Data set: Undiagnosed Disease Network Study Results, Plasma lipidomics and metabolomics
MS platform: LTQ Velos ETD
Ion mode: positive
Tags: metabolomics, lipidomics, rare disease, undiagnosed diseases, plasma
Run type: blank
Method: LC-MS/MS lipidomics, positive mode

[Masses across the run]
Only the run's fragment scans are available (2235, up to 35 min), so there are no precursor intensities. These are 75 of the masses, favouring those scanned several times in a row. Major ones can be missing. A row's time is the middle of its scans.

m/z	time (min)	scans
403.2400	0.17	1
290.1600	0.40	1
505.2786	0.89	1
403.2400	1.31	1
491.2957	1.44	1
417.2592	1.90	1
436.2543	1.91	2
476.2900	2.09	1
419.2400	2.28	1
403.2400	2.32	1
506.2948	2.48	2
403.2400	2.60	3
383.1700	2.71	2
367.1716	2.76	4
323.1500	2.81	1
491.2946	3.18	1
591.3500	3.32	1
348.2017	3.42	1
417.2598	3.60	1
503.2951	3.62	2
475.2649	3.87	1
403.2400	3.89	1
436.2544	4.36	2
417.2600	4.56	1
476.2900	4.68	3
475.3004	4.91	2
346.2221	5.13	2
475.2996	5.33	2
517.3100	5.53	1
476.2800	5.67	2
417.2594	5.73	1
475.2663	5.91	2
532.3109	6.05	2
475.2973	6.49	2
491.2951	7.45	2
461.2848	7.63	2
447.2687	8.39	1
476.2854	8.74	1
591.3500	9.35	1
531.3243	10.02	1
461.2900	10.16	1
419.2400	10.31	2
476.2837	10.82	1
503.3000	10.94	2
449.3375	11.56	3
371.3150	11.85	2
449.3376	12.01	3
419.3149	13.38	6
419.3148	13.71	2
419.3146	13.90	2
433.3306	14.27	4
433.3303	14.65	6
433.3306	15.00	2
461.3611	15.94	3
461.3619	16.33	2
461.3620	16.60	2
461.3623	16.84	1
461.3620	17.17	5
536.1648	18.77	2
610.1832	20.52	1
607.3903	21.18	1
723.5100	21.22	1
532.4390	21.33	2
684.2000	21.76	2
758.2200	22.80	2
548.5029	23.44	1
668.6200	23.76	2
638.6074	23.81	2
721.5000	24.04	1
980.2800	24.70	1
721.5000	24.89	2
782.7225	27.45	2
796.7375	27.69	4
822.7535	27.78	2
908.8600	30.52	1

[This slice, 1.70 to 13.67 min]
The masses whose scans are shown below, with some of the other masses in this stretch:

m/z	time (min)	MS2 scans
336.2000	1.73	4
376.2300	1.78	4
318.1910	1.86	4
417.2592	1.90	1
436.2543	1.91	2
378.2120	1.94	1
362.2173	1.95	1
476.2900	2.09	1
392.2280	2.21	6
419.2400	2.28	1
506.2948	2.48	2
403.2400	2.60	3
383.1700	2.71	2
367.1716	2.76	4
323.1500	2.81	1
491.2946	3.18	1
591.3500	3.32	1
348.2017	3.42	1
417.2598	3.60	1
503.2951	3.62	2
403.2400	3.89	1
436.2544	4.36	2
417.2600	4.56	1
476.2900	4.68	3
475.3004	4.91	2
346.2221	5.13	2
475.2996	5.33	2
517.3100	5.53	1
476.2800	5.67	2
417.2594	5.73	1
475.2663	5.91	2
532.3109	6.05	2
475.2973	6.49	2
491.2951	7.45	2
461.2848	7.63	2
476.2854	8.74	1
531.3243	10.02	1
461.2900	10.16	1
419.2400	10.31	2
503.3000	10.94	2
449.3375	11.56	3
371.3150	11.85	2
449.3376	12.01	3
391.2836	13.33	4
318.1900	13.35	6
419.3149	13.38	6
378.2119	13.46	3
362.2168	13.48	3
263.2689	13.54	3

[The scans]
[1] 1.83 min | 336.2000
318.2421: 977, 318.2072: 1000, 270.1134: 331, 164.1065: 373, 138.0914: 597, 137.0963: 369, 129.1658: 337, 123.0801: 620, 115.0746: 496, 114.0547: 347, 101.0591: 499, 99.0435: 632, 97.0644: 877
Tentative composition C15H30NO7+. This ion alone may not settle the call. (p = 0.56)

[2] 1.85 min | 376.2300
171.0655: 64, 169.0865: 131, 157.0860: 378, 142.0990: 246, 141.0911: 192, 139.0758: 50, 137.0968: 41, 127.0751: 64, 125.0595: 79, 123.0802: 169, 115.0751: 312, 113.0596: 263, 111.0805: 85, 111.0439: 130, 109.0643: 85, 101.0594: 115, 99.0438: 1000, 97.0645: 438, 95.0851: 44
Candidate ion formulas, none certain: C16H35NNaO7+, score 0.71; C18H34NO7+, score 0.29. Top candidate: [M+Na]+ of C16H35NO7. Under C16H35NNaO7+: assigned ions: 157.0860 C8H13O3+, 99.0438 C5H7O2+, 97.0645 C6H9O+. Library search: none.

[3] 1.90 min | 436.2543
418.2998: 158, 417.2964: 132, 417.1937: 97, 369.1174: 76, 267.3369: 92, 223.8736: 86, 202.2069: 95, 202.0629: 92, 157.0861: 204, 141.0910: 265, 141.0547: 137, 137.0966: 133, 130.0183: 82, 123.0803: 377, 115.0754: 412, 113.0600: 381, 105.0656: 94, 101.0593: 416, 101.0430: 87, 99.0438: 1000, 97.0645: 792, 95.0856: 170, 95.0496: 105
Tentative composition C20H38NO9+. The call may need more than this one scan. (p = 0.61)

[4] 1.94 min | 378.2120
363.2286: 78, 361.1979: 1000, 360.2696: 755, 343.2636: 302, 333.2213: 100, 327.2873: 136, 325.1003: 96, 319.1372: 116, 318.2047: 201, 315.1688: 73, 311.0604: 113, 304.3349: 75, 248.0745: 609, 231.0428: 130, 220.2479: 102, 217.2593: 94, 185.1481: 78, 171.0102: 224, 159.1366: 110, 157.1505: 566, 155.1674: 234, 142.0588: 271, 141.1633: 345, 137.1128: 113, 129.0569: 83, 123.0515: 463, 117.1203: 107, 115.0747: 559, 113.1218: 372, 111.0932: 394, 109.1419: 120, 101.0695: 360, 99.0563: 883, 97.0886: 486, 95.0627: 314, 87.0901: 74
Losses from the precursor: C3H9N to 319.1372. Low-mass fragments fit 141.1633 C10H21+, 99.0563 C4H7N2O+. No confident formula. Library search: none.

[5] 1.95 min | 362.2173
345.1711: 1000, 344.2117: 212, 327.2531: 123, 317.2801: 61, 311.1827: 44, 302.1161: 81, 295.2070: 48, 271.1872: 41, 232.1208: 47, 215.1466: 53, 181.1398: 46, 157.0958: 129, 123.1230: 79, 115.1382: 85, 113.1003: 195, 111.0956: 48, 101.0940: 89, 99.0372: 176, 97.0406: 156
Ion formula C17H32NO7+; adduct and structure open. This scan alone may not settle the call. Some main peaks are unassigned, so the spectrum may be mixed.

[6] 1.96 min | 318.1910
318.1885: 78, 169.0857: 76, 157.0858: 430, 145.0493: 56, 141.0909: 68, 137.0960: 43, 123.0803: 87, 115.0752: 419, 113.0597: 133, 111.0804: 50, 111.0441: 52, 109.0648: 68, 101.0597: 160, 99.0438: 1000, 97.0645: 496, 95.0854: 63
Peaks explained: 99.0438 C5H7O2+, 97.0645 C6H9O+. C15H28NO6+; most likely C15H24O6 as [M+NH4]+. No structure assigned. (p = 0.88).
Candidates for C15H24O6 [M+NH4]+, with the chance of each:
  CC=COC1C(C2COC(C)(C)O2)OC2OC(C)(C)OC21 11%
  not listed 89%

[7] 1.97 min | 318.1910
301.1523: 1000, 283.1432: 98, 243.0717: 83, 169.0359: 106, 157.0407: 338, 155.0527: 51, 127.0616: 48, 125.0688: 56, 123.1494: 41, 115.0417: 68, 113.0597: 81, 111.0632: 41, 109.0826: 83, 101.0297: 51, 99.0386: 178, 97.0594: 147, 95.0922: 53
Ion formula C15H28NO6+; adduct and structure open. This scan alone may not settle the call.

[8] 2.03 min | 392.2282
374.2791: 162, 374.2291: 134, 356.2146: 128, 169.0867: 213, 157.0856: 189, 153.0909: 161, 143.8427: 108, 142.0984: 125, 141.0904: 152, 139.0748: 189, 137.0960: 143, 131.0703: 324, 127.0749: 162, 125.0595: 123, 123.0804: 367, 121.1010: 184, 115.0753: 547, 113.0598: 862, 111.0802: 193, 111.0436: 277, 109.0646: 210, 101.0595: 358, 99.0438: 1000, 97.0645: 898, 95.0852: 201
Assigned ions: 123.0804 C8H11O+, 115.0753 C6H11O2+, 113.0598 C6H9O2+, 101.0595 C5H9O2+, 99.0438 C5H7O2+, 97.0645 C6H9O+. Tentative composition C18H34NO8+. (p = 0.64)

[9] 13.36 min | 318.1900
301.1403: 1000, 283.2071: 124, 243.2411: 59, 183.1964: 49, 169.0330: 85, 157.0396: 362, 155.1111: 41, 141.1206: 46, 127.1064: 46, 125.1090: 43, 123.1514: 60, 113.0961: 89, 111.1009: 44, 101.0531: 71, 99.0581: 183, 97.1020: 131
Ion formula C15H28NO6+; adduct and structure open. This scan alone may not settle the call. Some main peaks are unassigned, so the spectrum may be mixed.

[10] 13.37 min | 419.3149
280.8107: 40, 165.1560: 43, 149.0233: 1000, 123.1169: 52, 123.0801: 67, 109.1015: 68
Fragments: 149.0233 C8H5O3+, 123.0801 C8H11O+, 109.1015 C8H13+. [M+H]+ of C26H42O4; a weak lead is Diisononyl phthalate, CC(C)CCCCCCOC(=O)c1ccccc1C(=O)OCCCCCCC(C)C or something close to it. (p = 0.60) Likely class: Benzene and substituted derivatives.

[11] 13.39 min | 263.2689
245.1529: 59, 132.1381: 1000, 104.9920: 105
Tentative composition C14H35N2O2+. (p = 0.74)

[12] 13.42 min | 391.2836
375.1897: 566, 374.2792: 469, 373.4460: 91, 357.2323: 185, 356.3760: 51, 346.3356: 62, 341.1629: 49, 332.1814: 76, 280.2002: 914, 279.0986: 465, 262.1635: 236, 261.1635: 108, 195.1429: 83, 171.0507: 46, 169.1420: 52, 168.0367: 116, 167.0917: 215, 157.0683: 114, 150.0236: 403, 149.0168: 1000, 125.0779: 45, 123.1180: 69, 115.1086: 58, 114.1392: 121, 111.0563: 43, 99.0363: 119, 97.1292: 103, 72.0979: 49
Tentative composition C24H39O4+. This scan alone may not settle the call. Some main peaks are unassigned, so the spectrum may be mixed.

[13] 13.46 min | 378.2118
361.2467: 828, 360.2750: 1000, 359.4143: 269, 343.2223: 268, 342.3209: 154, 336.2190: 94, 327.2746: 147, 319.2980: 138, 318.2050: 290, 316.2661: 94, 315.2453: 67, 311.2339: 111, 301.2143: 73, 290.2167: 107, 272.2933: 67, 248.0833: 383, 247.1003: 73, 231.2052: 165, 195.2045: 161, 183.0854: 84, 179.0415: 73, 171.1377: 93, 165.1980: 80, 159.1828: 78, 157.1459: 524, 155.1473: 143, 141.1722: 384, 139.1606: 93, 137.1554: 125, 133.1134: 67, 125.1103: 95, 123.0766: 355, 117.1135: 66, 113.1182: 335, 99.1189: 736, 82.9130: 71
Tentative composition C17H32NO8+. This scan alone may not settle the call.

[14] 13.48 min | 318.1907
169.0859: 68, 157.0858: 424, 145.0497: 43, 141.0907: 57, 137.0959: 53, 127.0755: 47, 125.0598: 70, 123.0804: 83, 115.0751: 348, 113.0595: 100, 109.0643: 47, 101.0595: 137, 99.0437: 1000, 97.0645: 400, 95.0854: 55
Fragments: 157.0858 C8H13O3+, 99.0437 C5H7O2+. C15H28NO6+; most likely C15H24O6 as [M+NH4]+. No structure assigned. (p = 0.87).
Candidates for C15H24O6 [M+NH4]+, with the chance of each:
  CC=COC1C(C2COC(C)(C)O2)OC2OC(C)(C)OC21 11%
  not listed 89%

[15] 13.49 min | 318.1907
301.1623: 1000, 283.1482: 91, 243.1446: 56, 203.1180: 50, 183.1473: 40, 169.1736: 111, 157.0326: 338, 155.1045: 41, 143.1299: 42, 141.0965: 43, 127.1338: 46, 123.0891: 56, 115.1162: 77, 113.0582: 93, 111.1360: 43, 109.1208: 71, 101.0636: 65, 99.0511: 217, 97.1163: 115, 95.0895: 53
C15H28NO6+; most likely C15H24O6 as [M+NH4]+. No structure assigned. This scan alone may not settle the call. (p = 0.84).
Candidates for C15H24O6 [M+NH4]+, with the chance of each:
  CC=COC1C(C2COC(C)(C)O2)OC2OC(C)(C)OC21 10%
  not listed 90%

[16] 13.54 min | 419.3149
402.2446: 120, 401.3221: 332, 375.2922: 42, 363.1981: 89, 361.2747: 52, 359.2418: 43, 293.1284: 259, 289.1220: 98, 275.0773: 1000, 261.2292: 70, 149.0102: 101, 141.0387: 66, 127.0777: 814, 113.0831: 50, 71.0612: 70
Tentative composition C26H43O4+. This scan alone may not settle the call. Some main peaks are unassigned, so the spectrum may be mixed.

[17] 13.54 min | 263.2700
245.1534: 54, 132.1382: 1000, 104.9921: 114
Tentative composition C14H35N2O2+. (p = 0.74)

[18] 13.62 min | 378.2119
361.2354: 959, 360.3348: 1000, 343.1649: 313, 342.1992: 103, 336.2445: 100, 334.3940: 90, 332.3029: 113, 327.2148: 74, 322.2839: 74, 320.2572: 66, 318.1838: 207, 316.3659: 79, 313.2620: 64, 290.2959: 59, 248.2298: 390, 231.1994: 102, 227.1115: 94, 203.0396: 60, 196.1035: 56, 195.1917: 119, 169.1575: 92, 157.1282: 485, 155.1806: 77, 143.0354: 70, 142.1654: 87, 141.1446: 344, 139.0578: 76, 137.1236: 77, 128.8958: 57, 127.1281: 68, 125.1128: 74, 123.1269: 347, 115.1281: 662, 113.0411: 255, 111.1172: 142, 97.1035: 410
Tentative composition C17H32NO8+. This scan alone may not settle the call.

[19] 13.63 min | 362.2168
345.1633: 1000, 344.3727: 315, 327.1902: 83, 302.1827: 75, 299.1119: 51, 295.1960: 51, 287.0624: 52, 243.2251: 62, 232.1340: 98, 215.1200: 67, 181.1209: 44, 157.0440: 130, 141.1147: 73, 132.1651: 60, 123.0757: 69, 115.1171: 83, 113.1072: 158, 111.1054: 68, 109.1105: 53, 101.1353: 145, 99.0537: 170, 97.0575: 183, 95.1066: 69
Ion formula C17H32NO7+; adduct and structure open. This scan alone may not settle the call.

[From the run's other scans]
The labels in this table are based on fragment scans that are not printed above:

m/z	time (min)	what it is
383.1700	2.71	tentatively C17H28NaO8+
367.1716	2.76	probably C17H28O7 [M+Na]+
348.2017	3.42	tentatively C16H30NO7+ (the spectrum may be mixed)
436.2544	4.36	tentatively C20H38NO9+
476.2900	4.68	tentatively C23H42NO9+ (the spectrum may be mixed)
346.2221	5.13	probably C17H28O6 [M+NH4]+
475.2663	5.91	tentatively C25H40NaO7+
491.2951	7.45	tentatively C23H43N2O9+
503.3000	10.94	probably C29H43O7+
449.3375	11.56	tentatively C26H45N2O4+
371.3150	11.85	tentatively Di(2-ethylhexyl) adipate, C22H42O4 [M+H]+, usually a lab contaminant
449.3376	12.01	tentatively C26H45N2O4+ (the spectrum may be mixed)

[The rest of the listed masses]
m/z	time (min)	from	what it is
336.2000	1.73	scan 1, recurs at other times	tentatively C15H30NO7+ (perhaps background, or a peak's tail)
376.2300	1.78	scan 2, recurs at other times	unlabelled (perhaps background, or a peak's tail)
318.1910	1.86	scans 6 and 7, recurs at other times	probably C15H24O6 [M+NH4]+ (perhaps background, or a peak's tail)
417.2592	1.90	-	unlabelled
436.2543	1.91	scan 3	tentatively C20H38NO9+
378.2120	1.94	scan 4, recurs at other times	unlabelled (perhaps background, or a peak's tail)
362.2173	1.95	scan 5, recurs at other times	probably C17H32NO7+ (the spectrum may be mixed) (perhaps background, or a peak's tail)
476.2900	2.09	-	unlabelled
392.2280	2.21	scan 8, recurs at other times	tentatively C18H34NO8+ (perhaps background, or a peak's tail)
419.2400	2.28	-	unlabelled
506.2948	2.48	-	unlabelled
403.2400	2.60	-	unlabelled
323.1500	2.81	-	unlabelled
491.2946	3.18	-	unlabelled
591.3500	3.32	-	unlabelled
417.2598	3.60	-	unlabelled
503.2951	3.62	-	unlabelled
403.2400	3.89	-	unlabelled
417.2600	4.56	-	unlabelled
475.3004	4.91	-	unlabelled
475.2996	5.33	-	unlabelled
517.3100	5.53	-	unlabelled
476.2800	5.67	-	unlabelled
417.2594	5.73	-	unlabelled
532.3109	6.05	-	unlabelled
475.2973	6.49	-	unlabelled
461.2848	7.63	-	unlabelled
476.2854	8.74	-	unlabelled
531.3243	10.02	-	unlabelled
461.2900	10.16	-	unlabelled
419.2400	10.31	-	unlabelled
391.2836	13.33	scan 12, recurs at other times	tentatively C24H39O4+ (the spectrum may be mixed) (perhaps background, or a peak's tail)
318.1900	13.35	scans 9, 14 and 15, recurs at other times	probably C15H24O6 [M+NH4]+ (perhaps background, or a peak's tail)
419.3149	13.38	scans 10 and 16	tentatively Diisononyl phthalate or an isomer, C26H42O4 [M+H]+, usually a lab contaminant
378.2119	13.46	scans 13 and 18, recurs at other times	tentatively C17H32NO8+ (perhaps background, or a peak's tail)
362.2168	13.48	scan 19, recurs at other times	probably C17H32NO7+ (perhaps background, or a peak's tail)
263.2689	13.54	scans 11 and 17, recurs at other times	tentatively C14H35N2O2+ (perhaps background, or a peak's tail)